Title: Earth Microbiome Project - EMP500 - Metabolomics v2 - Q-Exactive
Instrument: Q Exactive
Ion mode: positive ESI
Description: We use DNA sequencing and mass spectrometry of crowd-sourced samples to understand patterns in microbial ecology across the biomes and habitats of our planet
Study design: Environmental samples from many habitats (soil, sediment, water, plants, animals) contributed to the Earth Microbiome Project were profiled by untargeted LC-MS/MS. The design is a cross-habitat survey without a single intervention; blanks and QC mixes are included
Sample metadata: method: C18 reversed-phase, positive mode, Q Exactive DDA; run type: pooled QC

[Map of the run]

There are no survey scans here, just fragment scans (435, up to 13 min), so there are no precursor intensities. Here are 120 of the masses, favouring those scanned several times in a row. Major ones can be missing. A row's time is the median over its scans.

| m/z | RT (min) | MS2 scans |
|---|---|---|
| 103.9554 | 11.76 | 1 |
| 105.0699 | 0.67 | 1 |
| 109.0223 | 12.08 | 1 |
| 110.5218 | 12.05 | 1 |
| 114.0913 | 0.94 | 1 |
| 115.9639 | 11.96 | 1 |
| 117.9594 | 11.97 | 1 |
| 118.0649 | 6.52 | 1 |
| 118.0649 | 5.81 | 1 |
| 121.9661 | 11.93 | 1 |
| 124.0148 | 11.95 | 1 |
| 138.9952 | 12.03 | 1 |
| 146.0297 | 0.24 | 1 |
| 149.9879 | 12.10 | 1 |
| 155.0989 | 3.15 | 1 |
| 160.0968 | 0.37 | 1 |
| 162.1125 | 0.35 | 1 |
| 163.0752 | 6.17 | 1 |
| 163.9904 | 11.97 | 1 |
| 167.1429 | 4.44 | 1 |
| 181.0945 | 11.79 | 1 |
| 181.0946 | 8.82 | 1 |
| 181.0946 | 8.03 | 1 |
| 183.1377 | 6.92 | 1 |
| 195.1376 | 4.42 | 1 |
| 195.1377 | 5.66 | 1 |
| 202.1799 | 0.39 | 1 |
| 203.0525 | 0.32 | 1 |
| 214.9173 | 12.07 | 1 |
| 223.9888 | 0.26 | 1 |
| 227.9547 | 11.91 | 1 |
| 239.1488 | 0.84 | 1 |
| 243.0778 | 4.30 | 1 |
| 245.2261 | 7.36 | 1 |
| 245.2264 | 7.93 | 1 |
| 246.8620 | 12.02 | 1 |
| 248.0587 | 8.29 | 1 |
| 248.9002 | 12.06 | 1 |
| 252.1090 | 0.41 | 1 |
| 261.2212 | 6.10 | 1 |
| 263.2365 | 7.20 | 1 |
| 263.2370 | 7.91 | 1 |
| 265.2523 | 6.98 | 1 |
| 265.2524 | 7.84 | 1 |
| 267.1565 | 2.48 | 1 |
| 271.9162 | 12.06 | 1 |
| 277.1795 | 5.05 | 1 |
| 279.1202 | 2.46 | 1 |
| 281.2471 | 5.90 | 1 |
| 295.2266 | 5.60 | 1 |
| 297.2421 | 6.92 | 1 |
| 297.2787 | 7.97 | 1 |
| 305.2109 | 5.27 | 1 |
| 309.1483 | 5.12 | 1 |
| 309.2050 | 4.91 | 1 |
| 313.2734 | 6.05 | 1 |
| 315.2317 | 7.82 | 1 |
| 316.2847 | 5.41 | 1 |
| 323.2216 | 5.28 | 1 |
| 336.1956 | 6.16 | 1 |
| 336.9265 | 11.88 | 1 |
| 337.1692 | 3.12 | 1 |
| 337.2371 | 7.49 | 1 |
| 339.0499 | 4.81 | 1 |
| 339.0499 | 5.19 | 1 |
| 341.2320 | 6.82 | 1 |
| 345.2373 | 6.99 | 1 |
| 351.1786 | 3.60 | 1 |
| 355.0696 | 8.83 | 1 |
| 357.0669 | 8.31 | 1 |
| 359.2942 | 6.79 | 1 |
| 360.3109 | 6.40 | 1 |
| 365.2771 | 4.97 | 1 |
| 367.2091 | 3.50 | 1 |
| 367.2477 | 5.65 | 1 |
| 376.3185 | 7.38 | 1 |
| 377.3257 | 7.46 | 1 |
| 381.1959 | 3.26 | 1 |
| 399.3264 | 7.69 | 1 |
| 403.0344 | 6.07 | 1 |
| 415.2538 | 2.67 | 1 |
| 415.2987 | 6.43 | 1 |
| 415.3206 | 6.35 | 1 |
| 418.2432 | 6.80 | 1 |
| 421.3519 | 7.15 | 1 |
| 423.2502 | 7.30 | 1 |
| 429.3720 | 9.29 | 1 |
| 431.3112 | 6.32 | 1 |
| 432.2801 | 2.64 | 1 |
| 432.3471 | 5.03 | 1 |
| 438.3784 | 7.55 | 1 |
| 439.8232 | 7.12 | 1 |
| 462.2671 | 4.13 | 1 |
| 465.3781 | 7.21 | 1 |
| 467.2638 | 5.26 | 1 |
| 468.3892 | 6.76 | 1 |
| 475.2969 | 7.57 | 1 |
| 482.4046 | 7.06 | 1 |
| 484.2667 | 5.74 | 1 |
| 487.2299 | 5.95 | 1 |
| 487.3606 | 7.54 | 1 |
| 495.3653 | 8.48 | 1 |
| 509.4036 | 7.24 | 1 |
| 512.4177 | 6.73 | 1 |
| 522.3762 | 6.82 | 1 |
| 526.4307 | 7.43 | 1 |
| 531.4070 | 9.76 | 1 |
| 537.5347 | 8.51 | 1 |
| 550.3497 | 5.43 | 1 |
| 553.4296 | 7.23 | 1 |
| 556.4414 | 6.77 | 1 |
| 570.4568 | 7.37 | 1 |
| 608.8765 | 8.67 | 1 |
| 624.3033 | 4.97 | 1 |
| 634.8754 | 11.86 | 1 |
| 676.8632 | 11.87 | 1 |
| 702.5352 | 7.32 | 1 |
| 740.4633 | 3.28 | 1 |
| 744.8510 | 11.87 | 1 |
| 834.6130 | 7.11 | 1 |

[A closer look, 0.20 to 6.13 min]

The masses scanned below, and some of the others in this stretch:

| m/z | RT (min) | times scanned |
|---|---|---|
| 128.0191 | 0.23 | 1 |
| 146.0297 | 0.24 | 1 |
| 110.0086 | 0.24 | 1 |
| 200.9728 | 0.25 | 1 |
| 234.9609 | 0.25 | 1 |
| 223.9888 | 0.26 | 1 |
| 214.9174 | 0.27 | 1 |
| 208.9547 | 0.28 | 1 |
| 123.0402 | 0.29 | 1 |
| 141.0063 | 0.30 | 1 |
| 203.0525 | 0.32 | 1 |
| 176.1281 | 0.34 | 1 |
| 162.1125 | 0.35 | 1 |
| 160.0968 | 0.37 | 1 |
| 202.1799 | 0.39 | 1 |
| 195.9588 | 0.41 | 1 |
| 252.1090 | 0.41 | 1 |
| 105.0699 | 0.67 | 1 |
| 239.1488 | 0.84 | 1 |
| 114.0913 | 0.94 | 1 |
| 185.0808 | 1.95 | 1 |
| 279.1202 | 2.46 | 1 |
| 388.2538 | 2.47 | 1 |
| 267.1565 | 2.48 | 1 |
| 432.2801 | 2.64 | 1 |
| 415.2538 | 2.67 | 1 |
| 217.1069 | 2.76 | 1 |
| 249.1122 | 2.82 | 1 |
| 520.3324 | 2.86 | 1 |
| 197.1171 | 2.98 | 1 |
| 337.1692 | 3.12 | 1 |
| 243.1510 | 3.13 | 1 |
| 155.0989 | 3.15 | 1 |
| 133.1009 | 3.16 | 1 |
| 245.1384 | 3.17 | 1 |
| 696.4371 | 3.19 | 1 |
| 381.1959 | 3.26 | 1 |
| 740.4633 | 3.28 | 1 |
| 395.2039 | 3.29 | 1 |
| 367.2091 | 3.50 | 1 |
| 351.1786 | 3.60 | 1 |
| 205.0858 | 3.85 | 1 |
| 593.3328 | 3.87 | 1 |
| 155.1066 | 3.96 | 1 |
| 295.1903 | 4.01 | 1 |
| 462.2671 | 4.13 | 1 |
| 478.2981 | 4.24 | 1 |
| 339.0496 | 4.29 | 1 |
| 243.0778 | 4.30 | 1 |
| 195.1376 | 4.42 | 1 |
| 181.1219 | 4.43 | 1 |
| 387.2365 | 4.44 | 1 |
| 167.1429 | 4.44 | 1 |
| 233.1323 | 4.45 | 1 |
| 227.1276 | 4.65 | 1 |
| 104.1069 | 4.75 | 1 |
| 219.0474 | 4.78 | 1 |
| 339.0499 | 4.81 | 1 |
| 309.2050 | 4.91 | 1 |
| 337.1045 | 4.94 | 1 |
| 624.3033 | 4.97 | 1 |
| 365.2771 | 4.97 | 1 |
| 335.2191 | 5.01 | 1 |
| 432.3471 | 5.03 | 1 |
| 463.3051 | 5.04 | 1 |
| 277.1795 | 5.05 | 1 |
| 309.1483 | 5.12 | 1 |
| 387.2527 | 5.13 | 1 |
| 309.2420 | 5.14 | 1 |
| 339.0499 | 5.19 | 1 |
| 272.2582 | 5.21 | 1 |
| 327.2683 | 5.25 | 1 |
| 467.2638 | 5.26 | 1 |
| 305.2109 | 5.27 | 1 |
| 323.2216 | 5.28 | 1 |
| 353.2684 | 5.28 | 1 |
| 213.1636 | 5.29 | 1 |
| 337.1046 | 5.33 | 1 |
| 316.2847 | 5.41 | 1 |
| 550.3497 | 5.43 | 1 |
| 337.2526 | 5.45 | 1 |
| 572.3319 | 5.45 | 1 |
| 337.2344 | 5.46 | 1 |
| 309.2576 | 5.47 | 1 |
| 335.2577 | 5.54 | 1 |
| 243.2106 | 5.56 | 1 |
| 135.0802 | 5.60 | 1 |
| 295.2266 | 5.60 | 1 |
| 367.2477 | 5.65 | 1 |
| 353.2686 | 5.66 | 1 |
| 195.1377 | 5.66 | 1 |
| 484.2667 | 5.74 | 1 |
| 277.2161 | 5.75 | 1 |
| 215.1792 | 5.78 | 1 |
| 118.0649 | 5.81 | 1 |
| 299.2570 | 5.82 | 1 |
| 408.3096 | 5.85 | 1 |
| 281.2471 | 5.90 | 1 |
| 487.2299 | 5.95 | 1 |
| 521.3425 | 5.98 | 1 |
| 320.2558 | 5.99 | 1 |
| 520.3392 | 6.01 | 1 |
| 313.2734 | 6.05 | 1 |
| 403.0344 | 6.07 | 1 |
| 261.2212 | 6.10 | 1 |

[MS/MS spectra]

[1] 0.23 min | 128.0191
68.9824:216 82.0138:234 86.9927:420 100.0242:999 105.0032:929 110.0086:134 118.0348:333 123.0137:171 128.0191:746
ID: Likely magnesium adduct ion: MgC3H6NO3+.

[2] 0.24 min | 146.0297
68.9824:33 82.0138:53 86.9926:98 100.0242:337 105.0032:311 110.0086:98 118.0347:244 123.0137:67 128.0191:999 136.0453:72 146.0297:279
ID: Likely magnesium adduct ion: MgC3H8NO4+.

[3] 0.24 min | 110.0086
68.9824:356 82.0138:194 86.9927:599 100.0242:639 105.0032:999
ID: Likely magnesium adduct ion: MgC3H4NO2+.

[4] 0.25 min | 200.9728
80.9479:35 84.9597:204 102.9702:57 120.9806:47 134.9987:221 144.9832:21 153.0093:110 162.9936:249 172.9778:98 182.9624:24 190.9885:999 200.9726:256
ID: Likely calcium adduct ion: CaC8H3NO3+.

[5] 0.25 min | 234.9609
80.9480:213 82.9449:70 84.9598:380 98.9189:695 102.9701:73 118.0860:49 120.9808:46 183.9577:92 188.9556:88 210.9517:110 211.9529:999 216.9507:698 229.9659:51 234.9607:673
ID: Likely inorganic or metal-containing ion.

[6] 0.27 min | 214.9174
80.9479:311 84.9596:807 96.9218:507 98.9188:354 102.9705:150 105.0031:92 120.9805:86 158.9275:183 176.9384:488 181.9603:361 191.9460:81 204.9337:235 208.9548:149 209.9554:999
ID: Likely inorganic or metal-containing ion. This scan alone may not settle the call.

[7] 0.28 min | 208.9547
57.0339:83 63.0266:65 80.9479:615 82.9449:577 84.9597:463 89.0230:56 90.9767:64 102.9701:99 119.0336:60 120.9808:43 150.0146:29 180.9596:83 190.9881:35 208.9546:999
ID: Likely inorganic or metal-containing ion.

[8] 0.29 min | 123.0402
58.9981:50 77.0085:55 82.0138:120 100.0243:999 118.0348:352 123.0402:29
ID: Likely magnesium adduct ion: MgC4H7N2O+.

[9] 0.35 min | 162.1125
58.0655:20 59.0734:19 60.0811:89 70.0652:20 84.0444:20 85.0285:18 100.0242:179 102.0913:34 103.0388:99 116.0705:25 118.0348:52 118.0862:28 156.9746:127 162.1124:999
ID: Ion formula C7H16NO3+; adduct and structure open.
Candidates for C7H16NO3 [M]+, with the chance of each: Carnitine, C[N+](C)(C)CC(O)CC(=O)O (42%); (2-hydroxy-3-methoxy-3-oxopropyl)-trimethylazanium, COC(=O)C(O)C[N+](C)(C)C (6%); not listed (52%)
Peak assignments: 58.0655 = C3H8N+; 60.0811 = C3H10N+; 70.0652 = C4H8N+ loss of C3H8O3; 84.0444 = C4H6NO+; 85.0285 = C4H5O2+; 102.0913 = C5H12NO+ loss of C2H4O2; 103.0388 = C4H7O3+ loss of C3H9N; 116.0705 = C5H10NO2+ loss of C2H6O; 118.0862 = C5H12NO2+ loss of C2H4O; 162.1124 = precursor

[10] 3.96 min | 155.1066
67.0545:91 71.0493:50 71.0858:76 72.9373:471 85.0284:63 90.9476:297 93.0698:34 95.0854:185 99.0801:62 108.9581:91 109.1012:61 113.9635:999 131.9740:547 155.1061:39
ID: Likely formula C9H14O2 ([M+H]+, ion C9H15O2+). Some main peaks are unassigned, so the spectrum may be mixed.

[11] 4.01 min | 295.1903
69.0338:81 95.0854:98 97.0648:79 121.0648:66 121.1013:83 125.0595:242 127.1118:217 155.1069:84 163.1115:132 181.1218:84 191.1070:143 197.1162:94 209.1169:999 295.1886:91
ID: Likely formula C17H26O4 ([M+H]+, ion C17H27O4+).
Peak assignments: 69.0338 = C4H5O+; 95.0854 = C7H11+; 97.0648 = C6H9O+; 121.0648 = C8H9O+; 121.1013 = C9H13+; 125.0595 = C7H9O2+; 127.1118 = C8H15O+; 155.1069 = C9H15O2+; 163.1115 = C11H15O+; 181.1218 = C11H17O2+; 191.1070 = C12H15O2+; 197.1162 = C11H17O3+ loss of C6H10O; 209.1169 = C12H17O3+ loss of C5H10O; 295.1886 = precursor

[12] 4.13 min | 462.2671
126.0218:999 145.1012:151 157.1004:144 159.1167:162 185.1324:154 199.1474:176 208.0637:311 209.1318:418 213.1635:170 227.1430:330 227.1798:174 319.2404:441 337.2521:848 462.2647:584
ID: Best ion formula, uncertain: C26H40NO4S+.
Peak assignments: 126.0218 = C2H8NO3S+; 145.1012 = C11H13+; 157.1004 = C12H13+; 159.1167 = C12H15+; 185.1324 = C14H17+; 199.1474 = C15H19+; 208.0637 = C7H14NO4S+; 209.1318 = C16H17+; 213.1635 = C16H21+; 227.1430 = C16H19O+; 227.1798 = C17H23+; 337.2521 = C24H33O+; 462.2647 = precursor

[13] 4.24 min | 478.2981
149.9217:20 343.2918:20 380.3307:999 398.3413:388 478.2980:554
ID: Best ion formula, uncertain: C27H44NO4S+.
Peak assignments: 380.3307 = C27H42N+ loss of H2O4S; 398.3413 = C27H44NO+ loss of SO3; 478.2980 = precursor

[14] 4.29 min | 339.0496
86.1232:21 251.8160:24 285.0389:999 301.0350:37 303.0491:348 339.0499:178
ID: Best ion formula, uncertain: C18H11O7+.
Peak assignments: 285.0389 = C15H9O6+ loss of C3H2O; 339.0499 = precursor

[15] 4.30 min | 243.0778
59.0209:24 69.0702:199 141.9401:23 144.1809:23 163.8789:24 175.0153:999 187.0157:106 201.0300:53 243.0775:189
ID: Likely formula C11H15O4P ([M+H]+, ion C11H16O4P+). Class: Organic phosphoric acids and derivatives.
Candidates for C11H15O4P [M+H]+, with the chance of each: CC1(C)COP(=O)(Oc2ccccc2)OC1 (49%); CC1(C)CCOP(=O)(Oc2ccccc2)O1 (8%); CC1CC(C)OP(=O)(Oc2ccccc2)O1 (3%); not listed (40%)
Peak assignments: 69.0702 = C5H9+; 175.0153 = C6H8O4P+ loss of C5H8; 187.0157 = C7H8O4P+ loss of C4H8; 201.0300 = C8H10O4P+ loss of C3H6; 243.0775 = precursor

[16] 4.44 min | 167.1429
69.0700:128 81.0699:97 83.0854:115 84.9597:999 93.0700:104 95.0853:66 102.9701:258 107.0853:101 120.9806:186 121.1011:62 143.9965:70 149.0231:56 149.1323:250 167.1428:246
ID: Ion formula C11H19O+; adduct and structure open. Some main peaks are unassigned, so the spectrum may be mixed.

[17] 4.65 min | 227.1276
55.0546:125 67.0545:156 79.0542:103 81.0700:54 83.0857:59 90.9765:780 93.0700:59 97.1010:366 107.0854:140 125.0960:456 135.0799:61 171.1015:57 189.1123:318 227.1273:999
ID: Ion formula C12H19O4+; adduct and structure open.
Peak assignments: 55.0546 = C4H7+; 67.0545 = C5H7+; 79.0542 = C6H7+; 81.0700 = C6H9+; 83.0857 = C6H11+; 93.0700 = C7H9+; 97.1010 = C7H13+; 107.0854 = C8H11+; 125.0960 = C8H13O+; 135.0799 = C9H11O+ loss of C3H8O3; 171.1015 = C9H15O3+ loss of C3H4O; 189.1123 = C9H17O4+ loss of C3H2; 227.1273 = precursor

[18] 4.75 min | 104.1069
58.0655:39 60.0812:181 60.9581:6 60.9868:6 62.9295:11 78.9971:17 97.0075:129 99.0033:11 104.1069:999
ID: [M]+ of C5H14NO; probably Choline, C[N+](C)(C)CCO or a near isomer. Class: Organonitrogen compounds.
Candidates for C5H14NO [M]+, with the chance of each: Choline, C[N+](C)(C)CCO (47%); not listed (53%)
Peak assignments: 58.0655 = C3H8N+ loss of C2H6O; 60.0812 = C3H10N+ loss of C2H4O; 104.1069 = precursor

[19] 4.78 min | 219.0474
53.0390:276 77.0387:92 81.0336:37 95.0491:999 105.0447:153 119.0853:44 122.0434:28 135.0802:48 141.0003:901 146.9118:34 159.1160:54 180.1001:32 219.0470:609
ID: Likely Diphenylsulfone, O=S(=O)(c1ccccc1)c1ccccc1 (C12H10O2S, [M+H]+). Class: Benzene and substituted derivatives.
Candidates for C12H10O2S [M+H]+, with the chance of each: Diphenylsulfone, O=S(=O)(c1ccccc1)c1ccccc1 (89%); not listed (11%)
Peak assignments: 53.0390 = C4H5+; 77.0387 = C6H5+ phenyl; 95.0491 = C6H7O+; 119.0853 = C9H11+ loss of C3O2S; 141.0003 = C6H5O2S+ loss of C6H6; 219.0470 = precursor

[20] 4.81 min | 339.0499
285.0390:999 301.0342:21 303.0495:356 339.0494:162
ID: Best ion formula, uncertain: C18H11O7+.
Peak assignments: 285.0390 = C15H9O6+ loss of C3H2O; 339.0494 = precursor

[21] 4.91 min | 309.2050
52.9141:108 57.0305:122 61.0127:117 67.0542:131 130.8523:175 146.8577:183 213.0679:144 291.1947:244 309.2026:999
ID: Ion formula C18H29O4+; adduct and structure open. This scan alone may not settle the call.

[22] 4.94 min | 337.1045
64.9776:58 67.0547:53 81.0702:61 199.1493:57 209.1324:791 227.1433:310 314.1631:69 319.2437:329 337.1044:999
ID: Best ion formula, uncertain: C18H18NaO5+. This spectrum alone may not be enough to confirm it.
Peak assignments: 67.0547 = C5H7+; 81.0702 = C6H9+; 209.1324 = C16H17+; 337.1044 = precursor

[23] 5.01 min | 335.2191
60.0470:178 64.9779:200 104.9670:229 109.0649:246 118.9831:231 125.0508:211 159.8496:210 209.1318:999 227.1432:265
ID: Best ion formula, uncertain: C18H32NaO4+.

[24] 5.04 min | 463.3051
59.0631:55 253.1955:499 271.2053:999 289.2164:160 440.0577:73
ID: Best ion formula, uncertain: C27H43O6+. Class: Steroids and steroid derivatives.
Peak assignments: 253.1955 = C19H25+; 271.2053 = C19H27O+; 289.2164 = C19H29O2+

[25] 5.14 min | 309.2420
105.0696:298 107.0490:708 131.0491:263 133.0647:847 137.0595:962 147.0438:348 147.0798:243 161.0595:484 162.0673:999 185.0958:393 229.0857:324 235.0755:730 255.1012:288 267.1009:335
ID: Best ion formula, uncertain: C19H33O3+.

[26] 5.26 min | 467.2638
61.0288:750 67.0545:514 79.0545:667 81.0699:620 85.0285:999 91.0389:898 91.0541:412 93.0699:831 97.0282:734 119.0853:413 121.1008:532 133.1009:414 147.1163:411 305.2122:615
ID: Likely the lipid MGMG 16:4 (C25H40O9, [M+H-H2O]+).
Peak assignments: 61.0288 = C2H5O2+; 67.0545 = C5H7+; 79.0545 = C6H7+; 81.0699 = C6H9+; 85.0285 = C4H5O2+; 91.0389 = C3H7O3+; 91.0541 = C7H7+; 93.0699 = C7H9+; 97.0282 = C5H5O2+; 119.0853 = C9H11+; 121.1008 = C9H13+; 133.1009 = C10H13+; 147.1163 = C11H15+

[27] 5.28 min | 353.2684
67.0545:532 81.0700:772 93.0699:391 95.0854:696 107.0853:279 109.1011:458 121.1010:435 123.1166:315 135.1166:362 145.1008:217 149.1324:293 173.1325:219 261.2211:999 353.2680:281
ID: A weak lead: MG 18:3, C21H36O4, [M+H]+.
Peak assignments: 67.0545 = C5H7+; 81.0700 = C6H9+; 93.0699 = C7H9+; 95.0854 = C7H11+; 107.0853 = C8H11+; 109.1011 = C8H13+; 121.1010 = C9H13+; 123.1166 = C9H15+; 135.1166 = C10H15+; 145.1008 = C11H13+; 149.1324 = C11H17+; 173.1325 = C13H17+; 261.2211 = C18H29O+ loss of C3H8O3; 353.2680 = precursor

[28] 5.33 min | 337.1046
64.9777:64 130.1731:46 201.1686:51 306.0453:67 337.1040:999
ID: Best ion formula, uncertain: C18H18NaO5+. This scan alone may not settle the call.

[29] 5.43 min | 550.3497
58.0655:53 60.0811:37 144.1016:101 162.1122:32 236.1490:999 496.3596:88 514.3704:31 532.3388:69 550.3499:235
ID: A weak lead: LPC 19:2;O, C27H52NO8P, [M+H]+. This scan alone may not settle the call.
Peak assignments: 58.0655 = C3H8N+; 144.1016 = C7H14NO2+; 236.1490 = C10H22NO5+; 532.3388 = C27H51NO7P+ loss of H2O; 550.3499 = precursor

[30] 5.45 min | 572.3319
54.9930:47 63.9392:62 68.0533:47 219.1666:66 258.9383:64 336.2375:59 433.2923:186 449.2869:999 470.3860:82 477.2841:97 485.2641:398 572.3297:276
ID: Appears at about the same time as scan 29, and the two masses fit one molecule, C27H52NO8P, as [M+H]+ there and [M+Na]+ here. So this ion is probably C27H52NNaO8P+.

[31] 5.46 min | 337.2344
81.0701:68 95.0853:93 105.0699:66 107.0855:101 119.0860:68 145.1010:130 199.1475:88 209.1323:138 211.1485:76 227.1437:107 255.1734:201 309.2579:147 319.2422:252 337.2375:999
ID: By mass alone: 107.0855 C8H11+, 105.0699 C8H9+, 95.0853 C7H11+, 81.0701 C6H9+.

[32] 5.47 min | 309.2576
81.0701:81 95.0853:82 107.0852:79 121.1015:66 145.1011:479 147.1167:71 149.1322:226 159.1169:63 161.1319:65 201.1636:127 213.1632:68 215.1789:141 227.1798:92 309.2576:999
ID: Best ion formula, uncertain: C23H33+. This spectrum alone may not be enough to confirm it.
Peak assignments: 81.0701 = C6H9+; 95.0853 = C7H11+; 107.0852 = C8H11+; 121.1015 = C9H13+; 145.1011 = C11H13+; 147.1167 = C11H15+; 149.1322 = C11H17+; 159.1169 = C12H15+; 161.1319 = C12H17+; 201.1636 = C15H21+; 213.1632 = C16H21+ loss of C7H12; 215.1789 = C16H23+ loss of C7H10; 227.1798 = C17H23+ loss of C6H10; 309.2576 = precursor

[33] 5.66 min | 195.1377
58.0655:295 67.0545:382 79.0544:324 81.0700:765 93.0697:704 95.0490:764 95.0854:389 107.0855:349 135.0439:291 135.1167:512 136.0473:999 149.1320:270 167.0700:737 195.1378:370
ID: Ion formula C12H19O2+; adduct and structure open.
Peak assignments: 67.0545 = C5H7+; 79.0544 = C6H7+; 81.0700 = C6H9+; 93.0697 = C7H9+; 95.0490 = C6H7O+; 95.0854 = C7H11+; 107.0855 = C8H11+ loss of C4H8O2; 135.1167 = C10H15+ loss of C2H4O2; 149.1320 = C11H17+ loss of CH2O2; 195.1378 = precursor

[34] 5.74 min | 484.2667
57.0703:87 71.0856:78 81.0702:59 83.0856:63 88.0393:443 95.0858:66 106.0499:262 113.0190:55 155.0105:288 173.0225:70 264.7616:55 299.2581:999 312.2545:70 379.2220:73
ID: A weak lead: LPS 15:0, C21H42NO9P, [M+H]+.
Peak assignments: 57.0703 = C4H9+; 71.0856 = C5H11+; 81.0702 = C6H9+; 83.0856 = C6H11+; 88.0393 = C3H6NO2+; 95.0858 = C7H11+; 106.0499 = C3H8NO3+; 155.0105 = C3H8O5P+; 299.2581 = C18H35O3+

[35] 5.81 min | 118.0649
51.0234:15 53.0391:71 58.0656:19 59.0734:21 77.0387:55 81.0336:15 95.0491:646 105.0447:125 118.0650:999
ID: Best ion formula, uncertain: C8H8N+.

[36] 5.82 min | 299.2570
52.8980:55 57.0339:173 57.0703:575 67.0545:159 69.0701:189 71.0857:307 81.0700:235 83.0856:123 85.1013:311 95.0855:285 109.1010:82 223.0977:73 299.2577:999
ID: Likely the lipid MG 15:0 (C18H36O4, [M+H-H2O]+).
Peak assignments: 57.0339 = C3H5O+; 57.0703 = C4H9+; 67.0545 = C5H7+; 69.0701 = C5H9+; 71.0857 = C5H11+; 81.0700 = C6H9+; 83.0856 = C6H11+; 85.1013 = C6H13+; 95.0855 = C7H11+; 109.1010 = C8H13+; 299.2577 = precursor

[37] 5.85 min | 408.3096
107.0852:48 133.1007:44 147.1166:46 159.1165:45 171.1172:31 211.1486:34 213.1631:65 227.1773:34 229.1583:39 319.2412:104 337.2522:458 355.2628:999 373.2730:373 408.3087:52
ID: Likely formula C24H38O4 ([M+NH4]+, ion C24H42NO4+). Class: Steroids and steroid derivatives.
Candidates for C24H38O4 [M+NH4]+, with the chance of each: 12alpha-hydroxy-3-oxo-5beta-cholan-24-oate, CC(CCC(=O)O)C1CCC2C3CCC4CC(=O)CCC4(C)C3CC(O)C12C (28%); 7alpha-hydroxy-3-oxo-5beta-cholan-24-oate, CC(CCC(=O)O)C1CCC2C3C(O)CC4CC(=O)CCC4(C)C3CCC12C (21%); CC(CCC(=O)O)C1CCC2C3CC(=O)C4CC(O)CCC4(C)C3CCC12C (3%); not listed (48%)
Peak assignments: 107.0852 = C8H11+; 133.1007 = C10H13+; 147.1166 = C11H15+; 159.1165 = C12H15+; 213.1631 = C16H21+; 319.2412 = C24H31+; 337.2522 = C24H33O+; 355.2628 = C24H35O2+ loss of 2 H2O + NH3; 373.2730 = C24H37O3+ loss of H2O + NH3; 408.3087 = precursor

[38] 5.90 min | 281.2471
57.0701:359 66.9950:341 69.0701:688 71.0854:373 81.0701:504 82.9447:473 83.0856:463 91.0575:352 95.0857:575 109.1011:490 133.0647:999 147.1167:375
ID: Ion formula C18H33O2+; adduct and structure open.
Candidates for C18H32O2 [M+H]+, with the chance of each: 2-tridecyl-2,3-dihydropyran-6-one, CCCCCCCCCCCCCC1CC=CC(=O)O1 (6%); 2-tetradecyl-2H-furan-5-one, CCCCCCCCCCCCCCC1C=CC(=O)O1 (5%); not listed (89%)
Peak assignments: 57.0701 = C4H9+; 69.0701 = C5H9+; 71.0854 = C5H11+; 81.0701 = C6H9+; 83.0856 = C6H11+; 95.0857 = C7H11+; 109.1011 = C8H13+; 147.1167 = C11H15+

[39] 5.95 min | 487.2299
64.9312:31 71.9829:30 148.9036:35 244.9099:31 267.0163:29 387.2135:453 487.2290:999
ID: Best ion formula, uncertain: C25H36NaO8+.
Peak assignments: 387.2135 = C21H32NaO5+; 487.2290 = precursor

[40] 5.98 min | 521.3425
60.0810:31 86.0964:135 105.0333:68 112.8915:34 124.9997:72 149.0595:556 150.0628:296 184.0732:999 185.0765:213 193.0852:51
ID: Ion formula C26H51NO7P+; adduct and structure open. Class: Glycerophospholipids. The selected precursor is its M+1 isotope peak.

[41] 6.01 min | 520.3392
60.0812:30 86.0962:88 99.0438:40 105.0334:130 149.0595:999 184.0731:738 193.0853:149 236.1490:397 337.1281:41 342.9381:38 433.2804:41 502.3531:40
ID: Likely formula C26H50NO7P ([M+H]+, ion C26H51NO7P+). Class: Glycerophospholipids.
Peak assignments: 86.0962 = C5H12N+; 99.0438 = C5H7O2+; 105.0334 = C7H5O+; 149.0595 = C9H9O2+; 184.0731 = C5H15NO4P+; 193.0853 = C11H13O3+

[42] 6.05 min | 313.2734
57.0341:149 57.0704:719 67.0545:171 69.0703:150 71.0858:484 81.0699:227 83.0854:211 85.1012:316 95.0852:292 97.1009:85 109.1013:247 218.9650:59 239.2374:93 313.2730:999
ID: Likely the lipid MG 16:0 (C19H38O4, [M+H-H2O]+).
Peak assignments: 57.0341 = C3H5O+; 57.0704 = C4H9+; 67.0545 = C5H7+; 69.0703 = C5H9+; 71.0858 = C5H11+; 81.0699 = C6H9+; 83.0854 = C6H11+; 85.1012 = C6H13+; 95.0852 = C7H11+; 97.1009 = C7H13+; 109.1013 = C8H13+; 239.2374 = C16H31O+ loss of C3H6O2; 313.2730 = precursor

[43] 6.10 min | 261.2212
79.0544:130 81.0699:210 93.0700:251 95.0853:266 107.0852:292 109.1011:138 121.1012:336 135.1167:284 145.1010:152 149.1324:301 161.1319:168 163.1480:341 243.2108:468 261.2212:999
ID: A weak lead: FA 18:3, C18H30O2, [M+H-H2O]+.
Peak assignments: 79.0544 = C6H7+; 81.0699 = C6H9+; 93.0700 = C7H9+; 95.0853 = C7H11+; 107.0852 = C8H11+; 109.1011 = C8H13+; 121.1012 = C9H13+; 135.1167 = C10H15+; 145.1010 = C11H13+; 149.1324 = C11H17+; 161.1319 = C12H17+; 163.1480 = C12H19+ loss of C6H10O; 243.2108 = C18H27+ loss of H2O; 261.2212 = precursor

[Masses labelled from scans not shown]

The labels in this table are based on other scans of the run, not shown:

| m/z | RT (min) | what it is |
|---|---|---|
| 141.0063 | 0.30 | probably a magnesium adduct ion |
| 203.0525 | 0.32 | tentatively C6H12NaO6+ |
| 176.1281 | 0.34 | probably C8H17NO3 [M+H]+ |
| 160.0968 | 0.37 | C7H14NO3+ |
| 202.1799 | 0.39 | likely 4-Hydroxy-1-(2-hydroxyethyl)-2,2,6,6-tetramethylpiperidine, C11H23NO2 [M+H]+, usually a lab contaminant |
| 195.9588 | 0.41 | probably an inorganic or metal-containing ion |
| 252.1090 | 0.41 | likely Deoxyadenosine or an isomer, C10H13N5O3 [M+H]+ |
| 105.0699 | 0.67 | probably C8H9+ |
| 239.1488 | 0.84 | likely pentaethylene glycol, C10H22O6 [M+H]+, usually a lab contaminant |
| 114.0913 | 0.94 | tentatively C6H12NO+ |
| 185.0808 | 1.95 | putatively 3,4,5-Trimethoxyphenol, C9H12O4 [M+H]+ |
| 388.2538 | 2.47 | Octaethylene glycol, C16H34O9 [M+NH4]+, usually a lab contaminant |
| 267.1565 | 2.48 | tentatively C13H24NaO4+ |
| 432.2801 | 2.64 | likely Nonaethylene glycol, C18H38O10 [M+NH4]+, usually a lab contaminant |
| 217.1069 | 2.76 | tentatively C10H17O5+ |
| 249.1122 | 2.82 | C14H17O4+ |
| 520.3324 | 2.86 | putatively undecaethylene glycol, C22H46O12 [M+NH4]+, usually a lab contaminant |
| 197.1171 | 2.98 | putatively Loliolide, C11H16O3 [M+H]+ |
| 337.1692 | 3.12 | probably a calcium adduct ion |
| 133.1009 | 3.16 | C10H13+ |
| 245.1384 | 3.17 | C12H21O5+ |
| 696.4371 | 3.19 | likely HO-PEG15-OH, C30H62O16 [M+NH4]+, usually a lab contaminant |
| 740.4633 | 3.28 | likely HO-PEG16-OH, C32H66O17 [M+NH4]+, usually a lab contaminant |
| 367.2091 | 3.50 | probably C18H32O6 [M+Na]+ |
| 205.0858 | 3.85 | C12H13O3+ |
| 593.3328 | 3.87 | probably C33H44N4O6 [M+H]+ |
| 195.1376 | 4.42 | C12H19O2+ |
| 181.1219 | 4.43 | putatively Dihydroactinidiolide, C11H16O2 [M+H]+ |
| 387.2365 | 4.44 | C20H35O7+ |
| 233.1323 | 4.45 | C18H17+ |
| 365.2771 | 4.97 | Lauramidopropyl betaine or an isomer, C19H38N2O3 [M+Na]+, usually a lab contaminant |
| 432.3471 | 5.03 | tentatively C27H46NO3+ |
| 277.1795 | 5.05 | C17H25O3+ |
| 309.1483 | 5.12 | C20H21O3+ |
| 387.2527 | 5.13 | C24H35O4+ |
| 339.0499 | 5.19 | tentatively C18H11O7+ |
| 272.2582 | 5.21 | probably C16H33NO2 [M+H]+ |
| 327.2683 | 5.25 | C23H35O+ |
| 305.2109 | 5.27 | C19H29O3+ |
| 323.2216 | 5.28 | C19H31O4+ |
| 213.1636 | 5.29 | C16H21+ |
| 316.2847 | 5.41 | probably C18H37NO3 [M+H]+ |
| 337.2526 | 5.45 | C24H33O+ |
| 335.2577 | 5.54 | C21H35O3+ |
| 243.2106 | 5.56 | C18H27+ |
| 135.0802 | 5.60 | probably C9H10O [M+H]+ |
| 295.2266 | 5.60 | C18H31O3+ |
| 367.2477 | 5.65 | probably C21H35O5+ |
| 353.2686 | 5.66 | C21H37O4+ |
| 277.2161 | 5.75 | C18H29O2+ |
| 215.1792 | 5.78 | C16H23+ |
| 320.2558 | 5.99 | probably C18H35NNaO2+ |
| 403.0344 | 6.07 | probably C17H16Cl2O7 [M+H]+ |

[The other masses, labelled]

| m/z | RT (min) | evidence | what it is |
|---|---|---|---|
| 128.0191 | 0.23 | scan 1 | probably a magnesium adduct ion |
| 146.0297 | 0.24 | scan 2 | probably a magnesium adduct ion |
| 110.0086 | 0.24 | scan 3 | probably a magnesium adduct ion |
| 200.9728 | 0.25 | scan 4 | probably a calcium adduct ion |
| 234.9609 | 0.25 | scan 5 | probably an inorganic or metal-containing ion |
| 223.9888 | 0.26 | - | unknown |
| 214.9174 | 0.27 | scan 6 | probably an inorganic or metal-containing ion |
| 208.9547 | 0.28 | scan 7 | probably an inorganic or metal-containing ion |
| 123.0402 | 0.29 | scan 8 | probably a magnesium adduct ion |
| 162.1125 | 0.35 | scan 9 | C7H16NO3+ |
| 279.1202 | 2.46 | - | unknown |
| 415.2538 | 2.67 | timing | probably [M+H]+ of the molecule that gives 432.2801 (likely Nonaethylene glycol), usually a lab contaminant |
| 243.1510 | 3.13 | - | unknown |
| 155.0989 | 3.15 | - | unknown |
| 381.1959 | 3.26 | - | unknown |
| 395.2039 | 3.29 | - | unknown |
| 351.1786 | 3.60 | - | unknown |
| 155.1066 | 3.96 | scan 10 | probably C9H14O2 [M+H]+ (the spectrum may be mixed) |
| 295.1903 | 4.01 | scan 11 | probably C17H26O4 [M+H]+ |
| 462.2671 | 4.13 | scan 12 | tentatively C26H40NO4S+ |
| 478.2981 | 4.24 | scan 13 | tentatively C27H44NO4S+ |
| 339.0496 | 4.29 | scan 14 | tentatively C18H11O7+ |
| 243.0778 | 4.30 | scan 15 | probably C11H15O4P [M+H]+ |
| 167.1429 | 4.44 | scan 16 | probably C11H19O+ (the spectrum may be mixed) |
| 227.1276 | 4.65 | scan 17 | C12H19O4+ |
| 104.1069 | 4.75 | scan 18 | likely Choline or an isomer, C5H14NO [M]+ |
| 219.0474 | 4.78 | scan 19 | likely Diphenylsulfone, C12H10O2S [M+H]+, usually a lab contaminant |
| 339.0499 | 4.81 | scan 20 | tentatively C18H11O7+ |
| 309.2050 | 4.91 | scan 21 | probably C18H29O4+ |
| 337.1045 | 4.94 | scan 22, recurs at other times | tentatively C18H18NaO5+ (perhaps background, or a peak's tail) |
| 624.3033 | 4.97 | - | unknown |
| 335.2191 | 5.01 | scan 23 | tentatively C18H32NaO4+ |
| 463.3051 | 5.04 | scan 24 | tentatively C27H43O6+ |
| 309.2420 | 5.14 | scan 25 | tentatively C19H33O3+ |
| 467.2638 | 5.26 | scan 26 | likely MGMG 16:4, C25H40O9 [M+H-H2O]+ |
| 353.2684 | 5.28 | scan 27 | tentatively MG 18:3, C21H36O4 [M+H]+ |
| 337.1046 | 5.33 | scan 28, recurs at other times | tentatively C18H18NaO5+ (perhaps background, or a peak's tail) |
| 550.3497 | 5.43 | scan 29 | tentatively LPC 19:2;O, C27H52NO8P [M+H]+ |
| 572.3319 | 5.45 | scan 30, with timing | probably [M+Na]+ of the molecule that gives 550.3497 (tentatively LPC 19:2;O) |
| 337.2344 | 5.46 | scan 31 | unknown |
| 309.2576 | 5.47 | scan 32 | tentatively C23H33+ |
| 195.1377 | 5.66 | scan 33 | C12H19O2+ |
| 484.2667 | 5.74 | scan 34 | tentatively LPS 15:0, C21H42NO9P [M+H]+ |
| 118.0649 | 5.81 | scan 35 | tentatively C8H8N+ |
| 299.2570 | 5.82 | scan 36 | likely MG 15:0, C18H36O4 [M+H-H2O]+ |
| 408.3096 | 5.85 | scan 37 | probably C24H38O4 [M+NH4]+ |
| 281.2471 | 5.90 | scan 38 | C18H33O2+ |
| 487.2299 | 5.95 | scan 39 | tentatively C25H36NaO8+ |
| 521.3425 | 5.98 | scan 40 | perhaps an isotope peak of C26H51NO7P+ |
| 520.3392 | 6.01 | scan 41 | probably C26H50NO7P [M+H]+ |
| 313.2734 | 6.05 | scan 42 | likely MG 16:0, C19H38O4 [M+H-H2O]+ |
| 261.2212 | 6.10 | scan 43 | tentatively FA 18:3, C18H30O2 [M+H-H2O]+ |

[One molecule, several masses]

- At 2.64 min, 2 masses probably come from one molecule, likely Nonaethylene glycol (C18H38O10), usually a lab contaminant: 432.2801 [M+NH4]+ and 415.2538 [M+H]+.
- At 5.43 min, 2 masses probably come from one molecule, tentatively LPC 19:2;O (C27H52NO8P): 550.3497 [M+H]+ and 572.3319 [M+Na]+.